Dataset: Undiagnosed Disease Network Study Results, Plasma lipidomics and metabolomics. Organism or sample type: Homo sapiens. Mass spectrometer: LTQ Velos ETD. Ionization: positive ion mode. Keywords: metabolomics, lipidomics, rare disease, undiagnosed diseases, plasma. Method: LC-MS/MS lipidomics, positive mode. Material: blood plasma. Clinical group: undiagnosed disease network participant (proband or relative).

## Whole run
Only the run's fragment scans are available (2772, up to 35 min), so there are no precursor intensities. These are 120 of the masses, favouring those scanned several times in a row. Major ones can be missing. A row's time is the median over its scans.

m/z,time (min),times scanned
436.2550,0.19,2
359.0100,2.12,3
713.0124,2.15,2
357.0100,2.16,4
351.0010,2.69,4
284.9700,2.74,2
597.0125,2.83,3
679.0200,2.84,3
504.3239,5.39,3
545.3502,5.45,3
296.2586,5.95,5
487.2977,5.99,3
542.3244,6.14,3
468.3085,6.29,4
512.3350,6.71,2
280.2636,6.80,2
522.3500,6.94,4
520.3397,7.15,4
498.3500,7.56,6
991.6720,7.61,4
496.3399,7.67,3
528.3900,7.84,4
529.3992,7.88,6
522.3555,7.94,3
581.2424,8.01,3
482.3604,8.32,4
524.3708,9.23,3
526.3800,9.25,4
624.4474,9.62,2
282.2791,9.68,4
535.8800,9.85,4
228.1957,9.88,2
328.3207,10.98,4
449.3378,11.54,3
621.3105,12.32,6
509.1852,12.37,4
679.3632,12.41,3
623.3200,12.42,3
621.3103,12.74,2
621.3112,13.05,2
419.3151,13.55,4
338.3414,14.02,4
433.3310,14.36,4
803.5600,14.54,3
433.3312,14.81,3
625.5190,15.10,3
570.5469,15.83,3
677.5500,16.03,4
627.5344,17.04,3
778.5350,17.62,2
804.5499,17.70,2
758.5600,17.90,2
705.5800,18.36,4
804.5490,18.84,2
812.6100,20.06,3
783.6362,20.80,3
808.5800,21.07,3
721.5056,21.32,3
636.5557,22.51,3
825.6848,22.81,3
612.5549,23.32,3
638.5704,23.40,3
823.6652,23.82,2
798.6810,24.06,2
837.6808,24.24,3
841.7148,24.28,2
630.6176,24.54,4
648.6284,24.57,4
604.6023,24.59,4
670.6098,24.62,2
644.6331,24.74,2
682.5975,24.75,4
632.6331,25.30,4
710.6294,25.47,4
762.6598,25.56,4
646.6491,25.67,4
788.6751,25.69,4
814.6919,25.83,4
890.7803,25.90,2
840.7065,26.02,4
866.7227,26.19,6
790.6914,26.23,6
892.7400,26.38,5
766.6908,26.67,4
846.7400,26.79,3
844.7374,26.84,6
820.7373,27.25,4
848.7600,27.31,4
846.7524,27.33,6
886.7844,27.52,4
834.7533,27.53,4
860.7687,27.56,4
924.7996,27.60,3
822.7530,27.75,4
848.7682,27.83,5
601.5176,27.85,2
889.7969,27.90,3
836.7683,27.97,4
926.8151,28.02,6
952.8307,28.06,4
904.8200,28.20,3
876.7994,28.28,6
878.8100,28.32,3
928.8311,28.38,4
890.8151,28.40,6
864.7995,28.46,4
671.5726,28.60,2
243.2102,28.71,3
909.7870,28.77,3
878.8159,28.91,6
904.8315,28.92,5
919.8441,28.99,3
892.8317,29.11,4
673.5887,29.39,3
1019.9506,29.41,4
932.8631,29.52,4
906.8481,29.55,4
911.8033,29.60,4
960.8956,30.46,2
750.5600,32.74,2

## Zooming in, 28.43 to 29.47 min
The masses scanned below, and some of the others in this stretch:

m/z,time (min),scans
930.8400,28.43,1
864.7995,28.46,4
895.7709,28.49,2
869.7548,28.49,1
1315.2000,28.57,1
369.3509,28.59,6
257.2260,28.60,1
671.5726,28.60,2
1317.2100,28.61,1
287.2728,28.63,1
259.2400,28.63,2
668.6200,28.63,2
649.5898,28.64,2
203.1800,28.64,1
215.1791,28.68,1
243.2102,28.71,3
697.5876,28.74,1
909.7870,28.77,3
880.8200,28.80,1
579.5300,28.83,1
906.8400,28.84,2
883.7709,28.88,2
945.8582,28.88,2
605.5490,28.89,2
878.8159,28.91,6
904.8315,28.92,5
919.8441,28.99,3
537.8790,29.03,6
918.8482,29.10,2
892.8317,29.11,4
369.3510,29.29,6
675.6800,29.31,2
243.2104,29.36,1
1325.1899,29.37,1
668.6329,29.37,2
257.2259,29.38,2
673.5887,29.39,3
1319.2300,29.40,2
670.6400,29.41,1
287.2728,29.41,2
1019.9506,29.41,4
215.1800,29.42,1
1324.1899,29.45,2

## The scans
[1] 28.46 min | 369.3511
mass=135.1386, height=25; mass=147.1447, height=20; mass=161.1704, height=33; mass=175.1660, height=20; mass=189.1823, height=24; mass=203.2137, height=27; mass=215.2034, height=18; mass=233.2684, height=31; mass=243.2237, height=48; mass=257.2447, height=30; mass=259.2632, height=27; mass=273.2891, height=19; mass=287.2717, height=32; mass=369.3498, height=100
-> Ion formula probably C27H45+. This scan alone may not settle the call. Some main peaks are unassigned, so the spectrum may be mixed.

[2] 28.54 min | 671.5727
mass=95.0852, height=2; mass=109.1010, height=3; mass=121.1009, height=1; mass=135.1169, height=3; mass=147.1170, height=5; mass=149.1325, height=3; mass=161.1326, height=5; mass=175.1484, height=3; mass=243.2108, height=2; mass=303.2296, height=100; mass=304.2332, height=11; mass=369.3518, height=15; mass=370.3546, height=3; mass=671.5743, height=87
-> A weak lead: CE 18:2, C45H76O2, [M+Na]+.
Peaks: 147.1170 C11H15+; 161.1326 C12H17+; 303.2296 C18H32NaO2+; 369.3518 C27H45+; 671.5743 C45H76NaO2+ (precursor)

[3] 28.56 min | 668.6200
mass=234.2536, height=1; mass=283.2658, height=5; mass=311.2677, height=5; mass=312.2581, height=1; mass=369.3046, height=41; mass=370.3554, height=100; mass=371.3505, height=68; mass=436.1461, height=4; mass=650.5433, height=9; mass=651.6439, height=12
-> Ion formula probably C41H82NO5+. This scan alone may not settle the call.

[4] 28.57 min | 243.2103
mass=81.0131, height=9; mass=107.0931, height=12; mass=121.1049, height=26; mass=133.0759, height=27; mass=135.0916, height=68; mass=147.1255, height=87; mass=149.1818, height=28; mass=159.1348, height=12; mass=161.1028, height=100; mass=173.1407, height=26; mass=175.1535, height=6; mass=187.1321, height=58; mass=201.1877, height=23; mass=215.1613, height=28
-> Composition C18H27+; not identified further. This scan alone may not settle the call. Some main peaks are unassigned, so the spectrum may be mixed.

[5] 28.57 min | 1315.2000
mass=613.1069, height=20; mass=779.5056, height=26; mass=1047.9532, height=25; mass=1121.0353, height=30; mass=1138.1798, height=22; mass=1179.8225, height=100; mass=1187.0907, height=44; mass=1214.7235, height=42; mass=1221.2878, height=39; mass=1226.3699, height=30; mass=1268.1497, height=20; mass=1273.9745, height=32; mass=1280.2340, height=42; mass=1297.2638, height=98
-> Composition C90H156NO4+; not identified further. Another ion of the same compound would help confirm this.

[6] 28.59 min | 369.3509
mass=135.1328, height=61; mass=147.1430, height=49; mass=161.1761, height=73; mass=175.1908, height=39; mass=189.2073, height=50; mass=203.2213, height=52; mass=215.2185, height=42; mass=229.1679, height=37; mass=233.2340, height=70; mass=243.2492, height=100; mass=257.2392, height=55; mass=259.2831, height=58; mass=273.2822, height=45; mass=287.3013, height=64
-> Composition C27H45+; not identified further. This scan alone may not settle the call. Some main peaks are unassigned, so the spectrum may be mixed.

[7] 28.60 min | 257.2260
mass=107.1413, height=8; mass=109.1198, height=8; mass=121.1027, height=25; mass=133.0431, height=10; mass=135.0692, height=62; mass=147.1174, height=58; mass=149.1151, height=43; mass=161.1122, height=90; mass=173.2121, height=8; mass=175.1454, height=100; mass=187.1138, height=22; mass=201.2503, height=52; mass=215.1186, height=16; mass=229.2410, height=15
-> Composition C19H29+; not identified further. This scan alone may not settle the call. Some main peaks are unassigned, so the spectrum may be mixed.

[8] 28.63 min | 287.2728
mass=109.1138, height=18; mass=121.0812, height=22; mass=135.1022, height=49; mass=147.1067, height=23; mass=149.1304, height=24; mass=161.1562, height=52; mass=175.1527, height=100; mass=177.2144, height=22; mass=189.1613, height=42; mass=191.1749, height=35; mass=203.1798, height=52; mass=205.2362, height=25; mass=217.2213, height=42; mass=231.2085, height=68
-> Composition C21H35+; not identified further. This scan alone may not settle the call. Some main peaks are unassigned, so the spectrum may be mixed.

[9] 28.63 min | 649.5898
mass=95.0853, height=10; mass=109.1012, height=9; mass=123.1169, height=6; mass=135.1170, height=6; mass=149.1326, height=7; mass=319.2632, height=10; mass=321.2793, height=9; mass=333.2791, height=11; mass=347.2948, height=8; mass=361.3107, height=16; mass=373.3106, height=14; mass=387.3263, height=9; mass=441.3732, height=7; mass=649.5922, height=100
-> Elutes with scan 2, and the two masses fit one molecule, C45H76O2, as [M+Na]+ there and [M+H]+ here. A weak lead: CE 18:2, C45H76O2, [M+H]+.
Peaks: 95.0853 C7H11+; 109.1012 C8H13+; 123.1169 C9H15+; 135.1170 C10H15+; 149.1326 C11H17+; 319.2632 C21H35O2+; 321.2793 C21H37O2+; 333.2791 C22H37O2+; 347.2948 C23H39O2+; 361.3107 C24H41O2+; 373.3106 C25H41O2+; 387.3263 C26H43O2+; 441.3732 C30H49O2+; 649.5922 C45H77O2+ (precursor)

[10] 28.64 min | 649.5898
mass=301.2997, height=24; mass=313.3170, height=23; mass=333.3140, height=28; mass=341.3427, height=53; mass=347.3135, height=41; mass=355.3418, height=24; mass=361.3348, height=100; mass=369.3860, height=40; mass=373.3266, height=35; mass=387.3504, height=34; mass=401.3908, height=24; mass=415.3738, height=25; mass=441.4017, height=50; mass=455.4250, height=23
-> Elutes with scan 2, and the two masses fit one molecule, C45H76O2, as [M+Na]+ there and [M+H]+ here. That would make the ion C45H77O2+.

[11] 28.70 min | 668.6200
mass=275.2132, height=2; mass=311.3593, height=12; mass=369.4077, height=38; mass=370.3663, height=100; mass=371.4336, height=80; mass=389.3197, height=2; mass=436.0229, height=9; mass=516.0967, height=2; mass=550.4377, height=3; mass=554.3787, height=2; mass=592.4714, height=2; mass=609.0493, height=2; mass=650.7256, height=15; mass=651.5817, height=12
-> Ion formula probably C41H82NO5+. This scan alone may not settle the call.
Peaks: 369.4077 C25H53O+; 370.3663 C23H48NO2+

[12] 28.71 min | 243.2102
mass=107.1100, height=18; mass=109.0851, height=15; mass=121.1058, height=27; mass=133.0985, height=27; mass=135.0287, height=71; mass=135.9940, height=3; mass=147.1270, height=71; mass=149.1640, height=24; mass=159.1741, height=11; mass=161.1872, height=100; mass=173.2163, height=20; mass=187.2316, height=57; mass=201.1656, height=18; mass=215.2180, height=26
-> Composition C18H27+; not identified further. This scan alone may not settle the call. Some main peaks are unassigned, so the spectrum may be mixed.

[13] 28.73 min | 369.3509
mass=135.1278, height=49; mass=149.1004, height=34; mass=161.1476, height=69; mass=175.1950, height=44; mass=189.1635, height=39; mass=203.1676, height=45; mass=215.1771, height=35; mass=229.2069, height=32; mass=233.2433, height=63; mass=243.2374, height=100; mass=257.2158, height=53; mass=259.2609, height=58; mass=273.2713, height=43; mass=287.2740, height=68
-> Composition C27H45+; not identified further. This scan alone may not settle the call. Some main peaks are unassigned, so the spectrum may be mixed.

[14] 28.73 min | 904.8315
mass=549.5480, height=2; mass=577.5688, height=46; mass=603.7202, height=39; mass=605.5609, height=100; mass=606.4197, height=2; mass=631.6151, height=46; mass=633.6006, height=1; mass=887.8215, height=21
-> Ion formula probably C57H110NO6+.

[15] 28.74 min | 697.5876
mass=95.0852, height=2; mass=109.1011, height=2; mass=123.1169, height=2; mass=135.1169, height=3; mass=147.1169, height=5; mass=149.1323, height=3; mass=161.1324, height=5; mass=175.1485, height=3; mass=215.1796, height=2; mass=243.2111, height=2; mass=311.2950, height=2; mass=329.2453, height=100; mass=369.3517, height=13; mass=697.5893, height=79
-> C47H78NaO2+; most likely C47H78O2 as [M+Na]+. No structure assigned. Likely class: Steroids and steroid derivatives.
Peaks: 147.1169 C11H15+; 161.1324 C12H17+; 329.2453 C20H34NaO2+; 369.3517 C27H45+; 697.5893 C47H78NaO2+ (precursor)

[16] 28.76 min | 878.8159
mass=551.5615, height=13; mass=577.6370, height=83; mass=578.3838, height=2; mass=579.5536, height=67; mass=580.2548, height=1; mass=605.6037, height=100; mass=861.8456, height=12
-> Ion formula probably C55H108NO6+.

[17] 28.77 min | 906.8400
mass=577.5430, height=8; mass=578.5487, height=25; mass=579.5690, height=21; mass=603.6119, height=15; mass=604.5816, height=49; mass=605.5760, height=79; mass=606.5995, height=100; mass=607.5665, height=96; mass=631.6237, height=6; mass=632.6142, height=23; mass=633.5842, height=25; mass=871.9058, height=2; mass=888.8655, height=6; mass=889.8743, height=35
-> Ion formula probably C57H110NO6+. Likely class: Glycerolipids. What was isolated is the M+2 isotope of that ion.

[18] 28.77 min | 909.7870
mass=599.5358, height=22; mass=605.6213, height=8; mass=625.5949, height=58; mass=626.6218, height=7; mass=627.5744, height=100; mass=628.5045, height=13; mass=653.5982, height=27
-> Composition C57H106NaO6+; not identified further. This scan alone may not settle the call.

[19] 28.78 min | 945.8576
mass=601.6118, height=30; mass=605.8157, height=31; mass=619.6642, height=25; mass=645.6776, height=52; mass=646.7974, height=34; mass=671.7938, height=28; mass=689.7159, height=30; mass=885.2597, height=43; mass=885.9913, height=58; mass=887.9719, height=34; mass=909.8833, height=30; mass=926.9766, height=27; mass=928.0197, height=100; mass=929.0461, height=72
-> Ion formula probably C59H113N2O6+. Another ion of the same compound would help confirm this.

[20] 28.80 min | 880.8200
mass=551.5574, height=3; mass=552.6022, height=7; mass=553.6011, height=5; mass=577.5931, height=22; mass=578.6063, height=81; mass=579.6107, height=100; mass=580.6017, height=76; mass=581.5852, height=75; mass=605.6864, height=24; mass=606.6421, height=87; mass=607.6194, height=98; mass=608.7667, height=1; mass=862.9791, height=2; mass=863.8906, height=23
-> Ion formula probably C55H108NO6+. What was isolated is the M+2 isotope of that ion.

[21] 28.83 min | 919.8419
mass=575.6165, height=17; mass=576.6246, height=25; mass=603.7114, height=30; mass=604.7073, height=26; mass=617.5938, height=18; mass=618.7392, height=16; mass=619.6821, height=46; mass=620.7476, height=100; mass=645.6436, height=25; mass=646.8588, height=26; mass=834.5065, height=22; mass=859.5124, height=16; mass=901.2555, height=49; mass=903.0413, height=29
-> Composition C57H111N2O6+; not identified further. Another ion of the same compound would help confirm this.

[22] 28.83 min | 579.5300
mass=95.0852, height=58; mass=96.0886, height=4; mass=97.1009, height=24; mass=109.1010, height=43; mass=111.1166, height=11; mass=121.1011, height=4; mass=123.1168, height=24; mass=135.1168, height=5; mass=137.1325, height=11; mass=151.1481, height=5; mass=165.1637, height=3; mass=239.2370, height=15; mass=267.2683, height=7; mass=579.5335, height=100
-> Ion formula probably C37H71O4+.
Peaks: 95.0852 C7H11+; 97.1009 C7H13+; 109.1010 C8H13+; 111.1166 C8H15+; 121.1011 C9H13+; 123.1168 C9H15+; 135.1168 C10H15+; 137.1325 C10H17+; 151.1481 C11H19+; 165.1637 C12H21+; 239.2370 C16H31O+; 267.2683 C18H35O+; 579.5335 C37H71O4+ (precursor)

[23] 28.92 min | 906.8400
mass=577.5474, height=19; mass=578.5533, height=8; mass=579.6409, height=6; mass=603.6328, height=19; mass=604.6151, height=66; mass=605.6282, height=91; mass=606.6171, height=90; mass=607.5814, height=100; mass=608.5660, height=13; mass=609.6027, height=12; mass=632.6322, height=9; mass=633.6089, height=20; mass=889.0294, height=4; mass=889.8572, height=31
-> Ion formula probably C57H110NO6+. What was isolated is the M+2 isotope of that ion.

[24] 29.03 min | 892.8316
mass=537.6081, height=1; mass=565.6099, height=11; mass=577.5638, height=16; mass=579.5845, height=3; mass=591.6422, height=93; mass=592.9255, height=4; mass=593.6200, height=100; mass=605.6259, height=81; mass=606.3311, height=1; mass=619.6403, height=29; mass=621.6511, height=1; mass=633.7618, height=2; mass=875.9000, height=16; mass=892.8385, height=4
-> Ion formula probably C56H110NO6+.
Peaks: 591.6422 C41H83O+; 605.6259 C41H81O2+; 619.6403 C42H83O2+; 892.8385 C56H110NO6+ (precursor)

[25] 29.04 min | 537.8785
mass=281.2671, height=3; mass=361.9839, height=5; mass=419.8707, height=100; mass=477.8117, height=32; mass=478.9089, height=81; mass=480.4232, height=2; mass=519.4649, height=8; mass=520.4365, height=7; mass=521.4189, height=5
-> Reads as inorganic or metal-containing ion. This scan alone may not settle the call.

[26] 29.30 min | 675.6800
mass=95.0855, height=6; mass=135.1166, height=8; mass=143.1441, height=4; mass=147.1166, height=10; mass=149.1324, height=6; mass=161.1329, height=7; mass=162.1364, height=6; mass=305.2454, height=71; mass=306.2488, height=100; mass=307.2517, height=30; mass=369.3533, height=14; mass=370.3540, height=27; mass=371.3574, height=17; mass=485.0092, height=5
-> Fragments with one fitting formula: 161.1329 C12H17+, 149.1324 C11H17+, 147.1166 C11H15+, 135.1166 C10H15+, 95.0855 C7H11+. Formula: undetermined. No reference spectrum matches.

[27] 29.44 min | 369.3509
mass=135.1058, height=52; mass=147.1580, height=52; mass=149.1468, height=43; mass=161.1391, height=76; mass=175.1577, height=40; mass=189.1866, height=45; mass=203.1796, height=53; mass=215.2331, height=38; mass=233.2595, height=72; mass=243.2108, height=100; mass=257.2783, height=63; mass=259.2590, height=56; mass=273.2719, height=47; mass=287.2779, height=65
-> Ion formula probably C27H45+. Some main peaks are unassigned, so the spectrum may be mixed.

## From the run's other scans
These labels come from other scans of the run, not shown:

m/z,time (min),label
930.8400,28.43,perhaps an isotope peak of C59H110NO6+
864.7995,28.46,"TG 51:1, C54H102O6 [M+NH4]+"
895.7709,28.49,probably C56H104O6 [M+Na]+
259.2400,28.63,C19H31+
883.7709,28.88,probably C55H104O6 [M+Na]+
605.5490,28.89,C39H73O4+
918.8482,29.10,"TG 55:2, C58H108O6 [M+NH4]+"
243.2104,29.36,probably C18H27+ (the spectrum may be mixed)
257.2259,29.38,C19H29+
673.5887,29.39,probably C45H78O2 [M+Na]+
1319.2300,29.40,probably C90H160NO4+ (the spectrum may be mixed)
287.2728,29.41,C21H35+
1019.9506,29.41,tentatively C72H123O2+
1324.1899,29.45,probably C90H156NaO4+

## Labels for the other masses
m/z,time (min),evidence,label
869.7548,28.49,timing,probably [M+Na]+ of the molecule that gives 864.7995 (TG 51:1)
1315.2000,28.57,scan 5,probably C90H156NO4+
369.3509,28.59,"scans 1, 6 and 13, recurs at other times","tentatively C27H45+ (the spectrum may be mixed) (perhaps background, or a peak's tail)"
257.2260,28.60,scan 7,probably C19H29+ (the spectrum may be mixed)
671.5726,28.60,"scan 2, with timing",probably [M+Na]+ of the molecule that gives 649.5898 (tentatively CE 18:2)
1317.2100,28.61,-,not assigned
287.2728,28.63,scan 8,probably C21H35+ (the spectrum may be mixed)
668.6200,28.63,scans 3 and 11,tentatively C41H82NO5+
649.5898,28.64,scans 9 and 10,"tentatively CE 18:2, C45H76O2 [M+H]+"
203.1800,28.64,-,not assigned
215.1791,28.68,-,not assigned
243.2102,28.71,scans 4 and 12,probably C18H27+ (the spectrum may be mixed)
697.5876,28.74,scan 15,probably C47H78O2 [M+Na]+
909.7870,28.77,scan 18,probably C57H106NaO6+
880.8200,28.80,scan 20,perhaps an isotope peak of C55H108NO6+
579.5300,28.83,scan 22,tentatively C37H71O4+
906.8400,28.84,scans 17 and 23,perhaps an isotope peak of C57H110NO6+
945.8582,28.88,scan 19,tentatively C59H113N2O6+
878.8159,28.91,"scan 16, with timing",probably [M+NH4]+ of the molecule that gives 883.7709 (C55H104O6)
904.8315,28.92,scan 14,tentatively C57H110NO6+
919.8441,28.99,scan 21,probably C57H111N2O6+
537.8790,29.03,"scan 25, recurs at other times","probably an inorganic or metal-containing ion (perhaps background, or a peak's tail)"
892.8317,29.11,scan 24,tentatively C56H110NO6+
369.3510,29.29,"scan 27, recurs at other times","tentatively C27H45+ (the spectrum may be mixed) (perhaps background, or a peak's tail)"
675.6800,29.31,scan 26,not assigned
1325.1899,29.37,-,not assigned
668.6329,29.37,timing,probably [M+NH4]+ of the molecule that gives 673.5887 (C45H78O2)
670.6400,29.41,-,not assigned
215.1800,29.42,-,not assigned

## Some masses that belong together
- At 28.46 min, 2 masses probably come from one molecule, TG 51:1 (C54H102O6): 864.7995 [M+NH4]+ and 869.7548 [M+Na]+.
- At 28.64 min, 2 masses probably come from one molecule, tentatively CE 18:2 (C45H76O2): 649.5898 [M+H]+ and 671.5726 [M+Na]+.
- At 28.88 min, 2 masses probably come from one molecule, C55H104O6: 883.7709 [M+Na]+ and 878.8159 [M+NH4]+.
- At 29.39 min, 2 masses probably come from one molecule, C45H78O2: 673.5887 [M+Na]+ and 668.6329 [M+NH4]+.